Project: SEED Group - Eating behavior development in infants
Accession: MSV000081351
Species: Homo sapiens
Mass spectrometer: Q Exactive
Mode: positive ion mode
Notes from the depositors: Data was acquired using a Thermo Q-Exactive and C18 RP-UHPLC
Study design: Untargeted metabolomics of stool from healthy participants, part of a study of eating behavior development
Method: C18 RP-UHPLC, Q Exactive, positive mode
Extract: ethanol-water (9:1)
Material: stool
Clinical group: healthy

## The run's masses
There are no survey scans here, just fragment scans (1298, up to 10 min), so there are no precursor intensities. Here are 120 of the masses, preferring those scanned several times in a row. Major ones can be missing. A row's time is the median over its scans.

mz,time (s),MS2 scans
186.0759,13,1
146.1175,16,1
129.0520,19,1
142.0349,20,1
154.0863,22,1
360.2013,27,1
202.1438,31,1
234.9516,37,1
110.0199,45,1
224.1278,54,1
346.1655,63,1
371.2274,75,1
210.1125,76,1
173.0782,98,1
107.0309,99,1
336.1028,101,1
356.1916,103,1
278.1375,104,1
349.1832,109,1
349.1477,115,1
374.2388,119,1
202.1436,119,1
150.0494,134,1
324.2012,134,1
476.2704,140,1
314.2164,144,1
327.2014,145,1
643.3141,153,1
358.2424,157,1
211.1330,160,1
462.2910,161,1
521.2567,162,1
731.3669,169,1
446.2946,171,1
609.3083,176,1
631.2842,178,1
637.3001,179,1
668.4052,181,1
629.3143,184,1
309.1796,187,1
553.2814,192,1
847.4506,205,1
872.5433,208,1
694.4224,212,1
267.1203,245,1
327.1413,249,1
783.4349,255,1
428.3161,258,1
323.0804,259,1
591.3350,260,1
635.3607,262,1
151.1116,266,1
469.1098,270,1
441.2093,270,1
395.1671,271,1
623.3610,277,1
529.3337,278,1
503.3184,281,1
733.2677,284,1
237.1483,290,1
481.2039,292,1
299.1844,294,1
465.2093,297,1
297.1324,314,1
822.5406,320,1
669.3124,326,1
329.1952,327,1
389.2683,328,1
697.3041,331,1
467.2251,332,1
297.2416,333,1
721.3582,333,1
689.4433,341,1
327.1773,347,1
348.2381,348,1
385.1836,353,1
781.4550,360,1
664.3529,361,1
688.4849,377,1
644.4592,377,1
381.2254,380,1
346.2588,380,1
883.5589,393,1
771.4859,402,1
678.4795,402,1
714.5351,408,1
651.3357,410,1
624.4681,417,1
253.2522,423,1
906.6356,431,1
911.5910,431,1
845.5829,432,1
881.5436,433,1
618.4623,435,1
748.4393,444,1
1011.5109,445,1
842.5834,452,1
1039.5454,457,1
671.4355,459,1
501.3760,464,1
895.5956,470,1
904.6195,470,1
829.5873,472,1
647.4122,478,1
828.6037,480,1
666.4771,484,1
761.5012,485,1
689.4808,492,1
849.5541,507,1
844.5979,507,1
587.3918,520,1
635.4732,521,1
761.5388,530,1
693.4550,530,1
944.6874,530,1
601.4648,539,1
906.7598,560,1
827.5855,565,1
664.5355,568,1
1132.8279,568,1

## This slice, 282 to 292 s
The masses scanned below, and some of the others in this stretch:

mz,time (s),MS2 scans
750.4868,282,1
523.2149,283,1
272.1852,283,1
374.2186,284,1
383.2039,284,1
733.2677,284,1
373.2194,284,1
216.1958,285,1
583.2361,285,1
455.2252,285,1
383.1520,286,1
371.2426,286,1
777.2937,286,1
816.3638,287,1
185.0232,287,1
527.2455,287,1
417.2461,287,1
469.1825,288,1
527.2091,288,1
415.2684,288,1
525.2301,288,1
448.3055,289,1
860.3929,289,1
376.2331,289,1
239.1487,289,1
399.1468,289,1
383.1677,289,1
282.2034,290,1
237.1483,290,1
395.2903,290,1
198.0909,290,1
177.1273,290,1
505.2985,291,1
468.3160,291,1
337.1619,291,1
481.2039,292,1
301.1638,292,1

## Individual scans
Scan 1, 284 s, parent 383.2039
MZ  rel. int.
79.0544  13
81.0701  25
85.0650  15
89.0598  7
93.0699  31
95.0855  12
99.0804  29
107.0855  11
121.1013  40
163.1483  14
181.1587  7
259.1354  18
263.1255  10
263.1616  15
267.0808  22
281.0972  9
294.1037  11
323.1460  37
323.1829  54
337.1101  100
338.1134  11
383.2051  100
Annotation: Likely formula C18H32O7 ([M+Na]+, ion C18H32NaO7+).
Peak formulas, by exact mass:
383.2051 = C18H32NaO7+ (precursor)
323.1829 = C16H28NaO5+ (C2H4O2 lost)
323.1460 = C15H24NaO6+ (C3H8O lost)
263.1616 = C14H24NaO3+
263.1255 = C13H20NaO4+
181.1587 = C12H21O+
163.1483 = C12H19+
121.1013 = C9H13+
107.0855 = C8H11+
99.0804 = C6H11O+
95.0855 = C7H11+
93.0699 = C7H9+
89.0598 = C4H9O2+
85.0650 = C5H9O+
81.0701 = C6H9+
79.0544 = C6H7+

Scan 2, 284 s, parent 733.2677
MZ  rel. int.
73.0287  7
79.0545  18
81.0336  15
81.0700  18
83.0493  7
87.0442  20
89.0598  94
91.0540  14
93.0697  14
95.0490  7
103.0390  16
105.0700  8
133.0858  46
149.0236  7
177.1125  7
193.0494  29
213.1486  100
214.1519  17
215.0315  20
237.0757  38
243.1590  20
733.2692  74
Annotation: Likely formula C34H46O16 ([M+Na]+, ion C34H46NaO16+). Another ion of the same compound would help confirm this.
Peak formulas, by exact mass:
733.2692 = C34H46NaO16+ (precursor)
243.1590 = C13H23O4+
237.0757 = C12H13O5+
215.0315 = C10H8NaO4+
213.1486 = C12H21O3+
193.0494 = C10H9O4+
177.1125 = C8H17O4+
149.0236 = C8H5O3+
105.0700 = C8H9+
103.0390 = C4H7O3+
95.0490 = C6H7O+
93.0697 = C7H9+
91.0540 = C7H7+
89.0598 = C4H9O2+
87.0442 = C4H7O2+
83.0493 = C5H7O+
81.0700 = C6H9+
81.0336 = C5H5O+
79.0545 = C6H7+
73.0287 = C3H5O2+

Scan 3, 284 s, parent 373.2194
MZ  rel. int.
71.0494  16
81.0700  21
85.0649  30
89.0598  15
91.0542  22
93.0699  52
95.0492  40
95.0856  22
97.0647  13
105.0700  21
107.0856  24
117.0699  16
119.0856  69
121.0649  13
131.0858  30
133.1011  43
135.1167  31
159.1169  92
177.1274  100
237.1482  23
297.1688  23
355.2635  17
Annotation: Ion formula probably C19H33O7+. This spectrum alone may not be enough to confirm it.
Peak formulas, by exact mass:
297.1688 = C16H25O5+ (C3H8O2 lost)
237.1482 = C14H21O3+
177.1274 = C12H17O+
159.1169 = C12H15+
135.1167 = C10H15+
131.0858 = C10H11+
121.0649 = C8H9O+
119.0856 = C9H11+
117.0699 = C9H9+
107.0856 = C8H11+
105.0700 = C8H9+
97.0647 = C6H9O+
95.0856 = C7H11+
95.0492 = C6H7O+
93.0699 = C7H9+
91.0542 = C7H7+
89.0598 = C4H9O2+
85.0649 = C5H9O+
81.0700 = C6H9+
71.0494 = C4H7O+

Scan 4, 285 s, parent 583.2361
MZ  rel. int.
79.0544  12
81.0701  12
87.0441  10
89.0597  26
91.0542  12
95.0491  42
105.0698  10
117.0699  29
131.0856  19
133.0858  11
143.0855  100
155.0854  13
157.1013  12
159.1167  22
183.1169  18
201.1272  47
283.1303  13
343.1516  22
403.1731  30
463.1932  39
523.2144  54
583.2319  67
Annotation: Ion formula probably C26H40NaO13+.
Peak formulas, by exact mass:
583.2319 = C26H40NaO13+ (precursor)
523.2144 = C24H36NaO11+ (C2H4O2 lost)
403.1731 = C20H28NaO7+
343.1516 = C18H24NaO5+
283.1303 = C16H20NaO3+
201.1272 = C14H17O+
183.1169 = C14H15+
159.1167 = C12H15+
157.1013 = C12H13+
155.0854 = C12H11+
143.0855 = C11H11+
131.0856 = C10H11+
117.0699 = C9H9+
105.0698 = C8H9+
95.0491 = C6H7O+
91.0542 = C7H7+
89.0597 = C4H9O2+
87.0441 = C4H7O2+
81.0701 = C6H9+
79.0544 = C6H7+

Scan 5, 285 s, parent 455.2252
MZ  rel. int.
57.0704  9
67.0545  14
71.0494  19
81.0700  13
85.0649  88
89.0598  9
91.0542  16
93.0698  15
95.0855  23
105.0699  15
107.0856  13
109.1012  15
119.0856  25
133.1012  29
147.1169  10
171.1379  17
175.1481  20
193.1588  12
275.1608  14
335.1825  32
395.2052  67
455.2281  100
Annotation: Likely formula C21H36O9 ([M+Na]+, ion C21H36NaO9+).
Peak formulas, by exact mass:
455.2281 = C21H36NaO9+ (precursor)
335.1825 = C17H28NaO5+
275.1608 = C15H24NaO3+
193.1588 = C13H21O+
175.1481 = C13H19+
171.1379 = C10H19O2+
147.1169 = C11H15+
119.0856 = C9H11+
109.1012 = C8H13+
107.0856 = C8H11+
105.0699 = C8H9+
95.0855 = C7H11+
93.0698 = C7H9+
91.0542 = C7H7+
89.0598 = C4H9O2+
85.0649 = C5H9O+
81.0700 = C6H9+
71.0494 = C4H7O+
67.0545 = C5H7+
57.0704 = C4H9+

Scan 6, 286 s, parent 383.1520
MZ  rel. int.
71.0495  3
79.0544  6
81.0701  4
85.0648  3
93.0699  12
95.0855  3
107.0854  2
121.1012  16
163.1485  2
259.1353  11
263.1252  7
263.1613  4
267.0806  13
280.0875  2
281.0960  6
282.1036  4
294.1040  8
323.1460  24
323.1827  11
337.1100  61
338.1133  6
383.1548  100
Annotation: Likely formula C22H23ClN2O2 ([M+H]+, ion C22H24ClN2O2+). Class: Benzazepines.
Peak formulas, by exact mass:
383.1548 = C22H24ClN2O2+ (precursor)
337.1100 = C20H18ClN2O+ (C2H6O lost)
294.1040 = C19H17ClN+ (C3H7NO2 lost)
282.1036 = C18H17ClN+
267.0806 = C17H14ClN+•
259.1353 = C19H17N+•
121.1012 = C9H13+
95.0855 = C7H11+
93.0699 = C7H9+
85.0648 = C5H9O+
81.0701 = C6H9+
79.0544 = C6H7+
71.0495 = C4H7O+

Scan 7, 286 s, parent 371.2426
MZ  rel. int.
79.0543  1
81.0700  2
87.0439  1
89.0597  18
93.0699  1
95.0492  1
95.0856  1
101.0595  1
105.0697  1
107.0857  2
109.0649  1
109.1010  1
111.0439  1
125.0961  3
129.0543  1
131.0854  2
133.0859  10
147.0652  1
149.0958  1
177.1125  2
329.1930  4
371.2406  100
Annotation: Ion formula probably C20H35O6+. May be an in-source fragment.
Peak formulas, by exact mass:
371.2406 = C20H35O6+ (precursor)
177.1125 = C8H17O4+
149.0958 = C10H13O+
147.0652 = C6H11O4+
131.0854 = C10H11+
129.0543 = C6H9O3+
125.0961 = C8H13O+
111.0439 = C6H7O2+
109.1010 = C8H13+
109.0649 = C7H9O+
107.0857 = C8H11+
105.0697 = C8H9+
101.0595 = C5H9O2+
95.0856 = C7H11+
95.0492 = C6H7O+
93.0699 = C7H9+
89.0597 = C4H9O2+
87.0439 = C4H7O2+
81.0700 = C6H9+
79.0543 = C6H7+

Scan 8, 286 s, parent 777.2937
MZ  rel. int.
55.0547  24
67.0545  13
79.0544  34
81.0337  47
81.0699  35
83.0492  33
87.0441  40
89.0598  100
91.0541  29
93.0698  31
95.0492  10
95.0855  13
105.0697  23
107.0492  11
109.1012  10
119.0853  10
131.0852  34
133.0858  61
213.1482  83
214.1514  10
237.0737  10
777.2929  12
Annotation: Ion formula probably C36H50NaO17+. Another ion of the same compound would help confirm this.
Peak formulas, by exact mass:
777.2929 = C36H50NaO17+ (precursor)
237.0737 = C10H14NaO5+
213.1482 = C12H21O3+
131.0852 = C10H11+
119.0853 = C9H11+
109.1012 = C8H13+
107.0492 = C7H7O+
105.0697 = C8H9+
95.0855 = C7H11+
95.0492 = C6H7O+
93.0698 = C7H9+
91.0541 = C7H7+
89.0598 = C4H9O2+
87.0441 = C4H7O2+
83.0492 = C5H7O+
81.0699 = C6H9+
81.0337 = C5H5O+
79.0544 = C6H7+
67.0545 = C5H7+
55.0547 = C4H7+

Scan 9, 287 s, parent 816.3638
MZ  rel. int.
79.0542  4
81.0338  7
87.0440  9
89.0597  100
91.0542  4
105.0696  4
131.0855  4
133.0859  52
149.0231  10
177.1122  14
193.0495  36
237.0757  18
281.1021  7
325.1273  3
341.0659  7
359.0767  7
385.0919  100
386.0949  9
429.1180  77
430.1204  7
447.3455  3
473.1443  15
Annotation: Likely formula C38H54O18 ([M+NH4]+, ion C38H58NO18+).
Peak formulas, by exact mass:
429.1180 = C22H21O9+
385.0919 = C20H17O8+
359.0767 = C18H15O8+
341.0659 = C18H13O7+
281.1021 = C14H17O6+
237.0757 = C12H13O5+
193.0495 = C10H9O4+
177.1122 = C8H17O4+
149.0231 = C8H5O3+
89.0597 = C4H9O2+
87.0440 = C4H7O2+
81.0338 = C5H5O+

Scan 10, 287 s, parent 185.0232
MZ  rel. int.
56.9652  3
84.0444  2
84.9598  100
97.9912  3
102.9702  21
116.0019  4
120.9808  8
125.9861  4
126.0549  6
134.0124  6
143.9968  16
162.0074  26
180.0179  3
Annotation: Likely calcium adduct ion: CaC5H9N2O3+.

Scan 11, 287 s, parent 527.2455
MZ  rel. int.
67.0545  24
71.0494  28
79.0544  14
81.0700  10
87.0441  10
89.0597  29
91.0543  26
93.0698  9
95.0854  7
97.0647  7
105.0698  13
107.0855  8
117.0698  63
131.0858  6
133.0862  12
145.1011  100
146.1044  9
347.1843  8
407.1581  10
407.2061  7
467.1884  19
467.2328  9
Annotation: By mass alone: 145.1011 C11H13+, 131.0858 C10H11+, 117.0698 C9H9+, 107.0855 C8H11+, 105.0698 C8H9+, 95.0854 C7H11+, 93.0698 C7H9+, 91.0543 C7H7+, 89.0597 C4H9O2+, 87.0441 C4H7O2+, 81.0700 C6H9+, 79.0544 C6H7+, 67.0545 C5H7+. Formula: undetermined. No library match.

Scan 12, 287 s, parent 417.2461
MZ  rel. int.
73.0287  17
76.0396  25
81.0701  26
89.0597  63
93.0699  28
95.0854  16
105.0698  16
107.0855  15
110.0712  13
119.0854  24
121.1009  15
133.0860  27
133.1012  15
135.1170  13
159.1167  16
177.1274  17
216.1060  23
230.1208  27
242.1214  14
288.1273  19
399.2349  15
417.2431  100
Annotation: Neutral losses: H2O to 399.2349. By mass alone: 159.1167 C12H15+, 135.1170 C10H15+, 121.1009 C9H13+, 119.0854 C9H11+, 107.0855 C8H11+, 105.0698 C8H9+, 95.0854 C7H11+, 93.0699 C7H9+, 89.0597 C4H9O2+, 81.0701 C6H9+, 76.0396 C2H6NO2+, 73.0287 C3H5O2+. Formula: undetermined. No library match.

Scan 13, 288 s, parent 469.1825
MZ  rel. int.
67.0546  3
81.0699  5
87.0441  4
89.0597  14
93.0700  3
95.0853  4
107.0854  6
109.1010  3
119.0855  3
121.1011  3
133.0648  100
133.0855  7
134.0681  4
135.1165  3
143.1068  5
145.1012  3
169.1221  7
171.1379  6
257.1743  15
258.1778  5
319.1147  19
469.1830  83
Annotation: Ion formula probably C24H30NaO8+.
Peak formulas, by exact mass:
469.1830 = C24H30NaO8+ (precursor)
319.1147 = C15H20NaO6+
257.1743 = C14H25O4+
171.1379 = C10H19O2+
169.1221 = C10H17O2+
143.1068 = C8H15O2+
133.0648 = C9H9O+
107.0854 = C8H11+
89.0597 = C4H9O2+
81.0699 = C6H9+

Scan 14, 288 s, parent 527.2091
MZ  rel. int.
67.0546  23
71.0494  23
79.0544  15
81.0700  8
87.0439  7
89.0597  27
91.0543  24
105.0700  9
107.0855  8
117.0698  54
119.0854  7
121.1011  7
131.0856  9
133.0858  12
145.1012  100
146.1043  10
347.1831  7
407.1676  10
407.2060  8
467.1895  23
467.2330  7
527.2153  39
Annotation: Neutral losses: C2H4O2 to 467.1895. By mass alone: 145.1012 C11H13+, 131.0856 C10H11+, 121.1011 C9H13+, 119.0854 C9H11+, 117.0698 C9H9+, 107.0855 C8H11+, 105.0700 C8H9+, 91.0543 C7H7+, 89.0597 C4H9O2+, 87.0439 C4H7O2+, 81.0700 C6H9+, 79.0544 C6H7+, 67.0546 C5H7+. Formula candidates: C20H35N2O14+ 0.14; C25H35O12+ 0.12. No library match.

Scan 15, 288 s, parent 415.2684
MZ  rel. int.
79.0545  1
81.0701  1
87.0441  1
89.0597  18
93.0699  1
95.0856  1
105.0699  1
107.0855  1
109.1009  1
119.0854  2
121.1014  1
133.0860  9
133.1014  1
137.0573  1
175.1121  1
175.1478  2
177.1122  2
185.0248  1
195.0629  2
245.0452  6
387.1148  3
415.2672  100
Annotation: By mass alone: 119.0854 C9H11+, 107.0855 C8H11+, 105.0699 C8H9+, 95.0856 C7H11+, 89.0597 C4H9O2+, 87.0441 C4H7O2+, 81.0701 C6H9+. Formula: undetermined. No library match.

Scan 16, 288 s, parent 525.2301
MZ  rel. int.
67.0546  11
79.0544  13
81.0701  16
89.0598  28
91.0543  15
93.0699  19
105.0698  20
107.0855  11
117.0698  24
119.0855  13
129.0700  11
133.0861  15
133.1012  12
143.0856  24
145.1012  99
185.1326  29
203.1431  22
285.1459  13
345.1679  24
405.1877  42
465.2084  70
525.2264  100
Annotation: Likely formula C24H38O11 ([M+Na]+, ion C24H38NaO11+).
Peak formulas, by exact mass:
525.2264 = C24H38NaO11+ (precursor)
465.2084 = C22H34NaO9+ (C2H4O2 lost)
405.1877 = C20H30NaO7+
345.1679 = C18H26NaO5+
285.1459 = C16H22NaO3+
203.1431 = C14H19O+
185.1326 = C14H17+
145.1012 = C11H13+
143.0856 = C11H11+
129.0700 = C10H9+
119.0855 = C9H11+
117.0698 = C9H9+
107.0855 = C8H11+
105.0698 = C8H9+
93.0699 = C7H9+
91.0543 = C7H7+
89.0598 = C4H9O2+
81.0701 = C6H9+
79.0544 = C6H7+
67.0546 = C5H7+

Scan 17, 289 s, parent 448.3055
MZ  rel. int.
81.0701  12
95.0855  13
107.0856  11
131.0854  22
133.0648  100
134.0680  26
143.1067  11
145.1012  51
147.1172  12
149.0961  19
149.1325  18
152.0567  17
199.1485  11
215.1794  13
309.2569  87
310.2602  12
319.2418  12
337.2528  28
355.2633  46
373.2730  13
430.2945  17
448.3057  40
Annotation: Likely formula C26H41NO5 ([M+H]+, ion C26H42NO5+). Class: Steroids and steroid derivatives.
Structure candidates for C26H41NO5 [M+H]+, most likely first:
CC(CCC(=O)NCC(=O)O)C1CCC2C3CCC4CC(O)CCC4(C)C3CC(=O)C12C (in silico): 0.15
none of these: 0.85
Peak formulas, by exact mass:
448.3057 = C26H42NO5+ (precursor)
430.2945 = C26H40NO4+ (H2O lost)
373.2730 = C24H37O3+ (C2H5NO2 lost)
355.2633 = C24H35O2+ (C2H7NO3 lost)
337.2528 = C24H33O+
319.2418 = C24H31+
309.2569 = C23H33+
215.1794 = C16H23+
199.1485 = C15H19+
149.1325 = C11H17+
149.0961 = C10H13O+
147.1172 = C11H15+
145.1012 = C11H13+
143.1067 = C8H15O2+
133.0648 = C9H9O+
131.0854 = C10H11+
107.0856 = C8H11+
95.0855 = C7H11+
81.0701 = C6H9+

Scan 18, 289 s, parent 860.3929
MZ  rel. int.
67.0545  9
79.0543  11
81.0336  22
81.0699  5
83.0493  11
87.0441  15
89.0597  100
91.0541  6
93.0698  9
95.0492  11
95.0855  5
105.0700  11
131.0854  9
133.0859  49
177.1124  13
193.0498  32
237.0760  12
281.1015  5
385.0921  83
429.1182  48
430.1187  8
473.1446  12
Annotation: Likely formula C40H58O19 ([M+NH4]+, ion C40H62NO19+).
Peak formulas, by exact mass:
473.1446 = C24H25O10+
429.1182 = C22H21O9+
385.0921 = C20H17O8+
281.1015 = C14H17O6+
237.0760 = C12H13O5+
193.0498 = C10H9O4+
177.1124 = C8H17O4+
131.0854 = C10H11+
105.0700 = C8H9+
95.0855 = C7H11+
95.0492 = C6H7O+
93.0698 = C7H9+
91.0541 = C7H7+
89.0597 = C4H9O2+
87.0441 = C4H7O2+
83.0493 = C5H7O+
81.0699 = C6H9+
81.0336 = C5H5O+
79.0543 = C6H7+
67.0545 = C5H7+

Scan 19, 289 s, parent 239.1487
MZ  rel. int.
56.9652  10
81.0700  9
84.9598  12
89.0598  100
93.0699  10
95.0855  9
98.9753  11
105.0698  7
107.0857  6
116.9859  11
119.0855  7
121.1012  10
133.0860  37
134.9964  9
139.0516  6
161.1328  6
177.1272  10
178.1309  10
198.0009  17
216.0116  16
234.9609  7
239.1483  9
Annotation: Likely formula C10H22O6 ([M+H]+, ion C10H23O6+).
Structure candidates for C10H22O6 [M+H]+, most likely first:
pentaethylene glycol, OCCOCCOCCOCCOCCO: 0.43
4-[2-[2-(2-hydroxyethoxy)ethoxy]ethoxy]butane-1,3-diol, OCCOCCOCCOCC(O)CCO: 0.06
none of these: 0.51
Peak formulas, by exact mass:
239.1483 = C10H23O6+ (precursor)
121.1012 = C9H13+
119.0855 = C9H11+
107.0857 = C8H11+
105.0698 = C8H9+
95.0855 = C7H11+
93.0699 = C7H9+
89.0598 = C4H9O2+
81.0700 = C6H9+

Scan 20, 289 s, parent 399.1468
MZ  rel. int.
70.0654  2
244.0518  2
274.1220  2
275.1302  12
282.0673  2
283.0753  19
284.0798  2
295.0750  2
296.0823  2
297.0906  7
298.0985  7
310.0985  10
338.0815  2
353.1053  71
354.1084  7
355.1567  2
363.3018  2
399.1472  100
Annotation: Likely formula C22H23ClN2O3 ([M+H]+, ion C22H24ClN2O3+). Class: Benzazepines.
Structure candidates for C22H23ClN2O3 [M+H]+, most likely first:
CCOC(=O)N1CCC(=C2c3ccc(Cl)cc3CCc3cc(O)cnc32)CC1: 0.10
none of these: 0.90
Peak formulas, by exact mass:
399.1472 = C22H24ClN2O3+ (precursor)
353.1053 = C20H18ClN2O2+ (C2H6O lost)
310.0985 = C19H17ClNO+ (C3H7NO2 lost)
298.0985 = C18H17ClNO+
283.0753 = C17H14ClNO+•
275.1302 = C16H20ClN2+

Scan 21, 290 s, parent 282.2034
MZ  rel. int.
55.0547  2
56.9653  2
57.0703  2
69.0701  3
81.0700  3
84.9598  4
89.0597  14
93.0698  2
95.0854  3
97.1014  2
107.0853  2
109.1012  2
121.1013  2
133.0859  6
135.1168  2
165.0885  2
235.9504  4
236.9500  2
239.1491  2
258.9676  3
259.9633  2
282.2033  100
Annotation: By mass alone: 97.1014 C7H13+, 89.0597 C4H9O2+, 81.0700 C6H9+, 69.0701 C5H9+, 57.0703 C4H9+, 55.0547 C4H7+. Formula: undetermined. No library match.

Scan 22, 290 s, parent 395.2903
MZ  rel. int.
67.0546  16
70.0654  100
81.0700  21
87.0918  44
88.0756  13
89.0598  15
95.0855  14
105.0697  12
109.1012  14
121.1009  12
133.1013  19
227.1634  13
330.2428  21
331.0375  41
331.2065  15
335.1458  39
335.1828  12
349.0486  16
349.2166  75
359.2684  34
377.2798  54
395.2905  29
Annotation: Ion formula probably C22H39N2O4+.
Peak formulas, by exact mass:
395.2905 = C22H39N2O4+ (precursor)
377.2798 = C22H37N2O3+ (H2O lost)
359.2684 = C22H35N2O2+ (2 H2O lost)
330.2428 = C21H32NO2+
227.1634 = C13H23O3+
121.1009 = C9H13+
109.1012 = C8H13+
105.0697 = C8H9+
95.0855 = C7H11+
88.0756 = C4H10NO+
87.0918 = C4H11N2+
81.0700 = C6H9+
70.0654 = C4H8N+
67.0546 = C5H7+

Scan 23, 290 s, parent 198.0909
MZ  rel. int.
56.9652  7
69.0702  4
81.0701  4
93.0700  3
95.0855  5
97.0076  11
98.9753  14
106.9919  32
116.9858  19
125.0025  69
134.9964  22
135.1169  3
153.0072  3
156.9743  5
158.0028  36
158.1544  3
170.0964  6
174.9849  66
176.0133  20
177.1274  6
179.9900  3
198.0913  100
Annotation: Likely calcium adduct ion: CaC7H16N3O+.

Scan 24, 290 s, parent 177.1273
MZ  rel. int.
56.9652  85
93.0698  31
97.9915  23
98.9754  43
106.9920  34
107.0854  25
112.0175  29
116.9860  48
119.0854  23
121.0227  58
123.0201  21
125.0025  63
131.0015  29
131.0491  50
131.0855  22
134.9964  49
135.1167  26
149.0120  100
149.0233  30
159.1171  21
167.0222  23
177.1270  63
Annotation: The ion is C12H17O+. Some main peaks are unassigned, so the spectrum may be mixed.

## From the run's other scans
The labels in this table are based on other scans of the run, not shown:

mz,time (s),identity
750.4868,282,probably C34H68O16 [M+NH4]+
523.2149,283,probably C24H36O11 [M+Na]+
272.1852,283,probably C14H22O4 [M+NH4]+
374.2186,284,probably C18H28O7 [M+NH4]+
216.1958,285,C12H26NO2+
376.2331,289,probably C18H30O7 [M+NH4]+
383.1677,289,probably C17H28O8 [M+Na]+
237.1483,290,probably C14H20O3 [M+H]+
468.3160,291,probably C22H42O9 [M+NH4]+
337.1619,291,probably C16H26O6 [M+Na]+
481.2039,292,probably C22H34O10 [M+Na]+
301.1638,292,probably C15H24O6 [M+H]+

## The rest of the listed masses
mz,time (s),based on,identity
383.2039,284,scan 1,probably C18H32O7 [M+Na]+
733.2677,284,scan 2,probably C34H46O16 [M+Na]+
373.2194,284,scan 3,tentatively C19H33O7+
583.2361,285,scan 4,tentatively C26H40NaO13+
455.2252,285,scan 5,probably C21H36O9 [M+Na]+
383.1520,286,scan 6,probably C22H23ClN2O2 [M+H]+
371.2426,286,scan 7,"tentatively C20H35O6+, in a PEG-type series, so probably a contaminant"
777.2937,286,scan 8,tentatively C36H50NaO17+
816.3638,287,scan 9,probably C38H54O18 [M+NH4]+
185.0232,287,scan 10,probably a calcium adduct ion
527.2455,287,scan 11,unknown
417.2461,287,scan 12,unknown
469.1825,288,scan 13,tentatively C24H30NaO8+
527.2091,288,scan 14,unknown
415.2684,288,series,"probably an ethoxylated polymer, in a series with steps of C2H4O"
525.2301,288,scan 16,probably C24H38O11 [M+Na]+
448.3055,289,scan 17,probably C26H41NO5 [M+H]+
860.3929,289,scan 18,probably C40H58O19 [M+NH4]+
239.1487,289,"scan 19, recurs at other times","probably C10H22O6 [M+H]+ (perhaps background, or a peak's tail)"
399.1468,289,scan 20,probably C22H23ClN2O3 [M+H]+
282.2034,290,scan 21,unknown
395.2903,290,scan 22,tentatively C22H39N2O4+
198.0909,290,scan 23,probably a calcium adduct ion
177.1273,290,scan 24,probably C12H17O+ (the spectrum may be mixed)
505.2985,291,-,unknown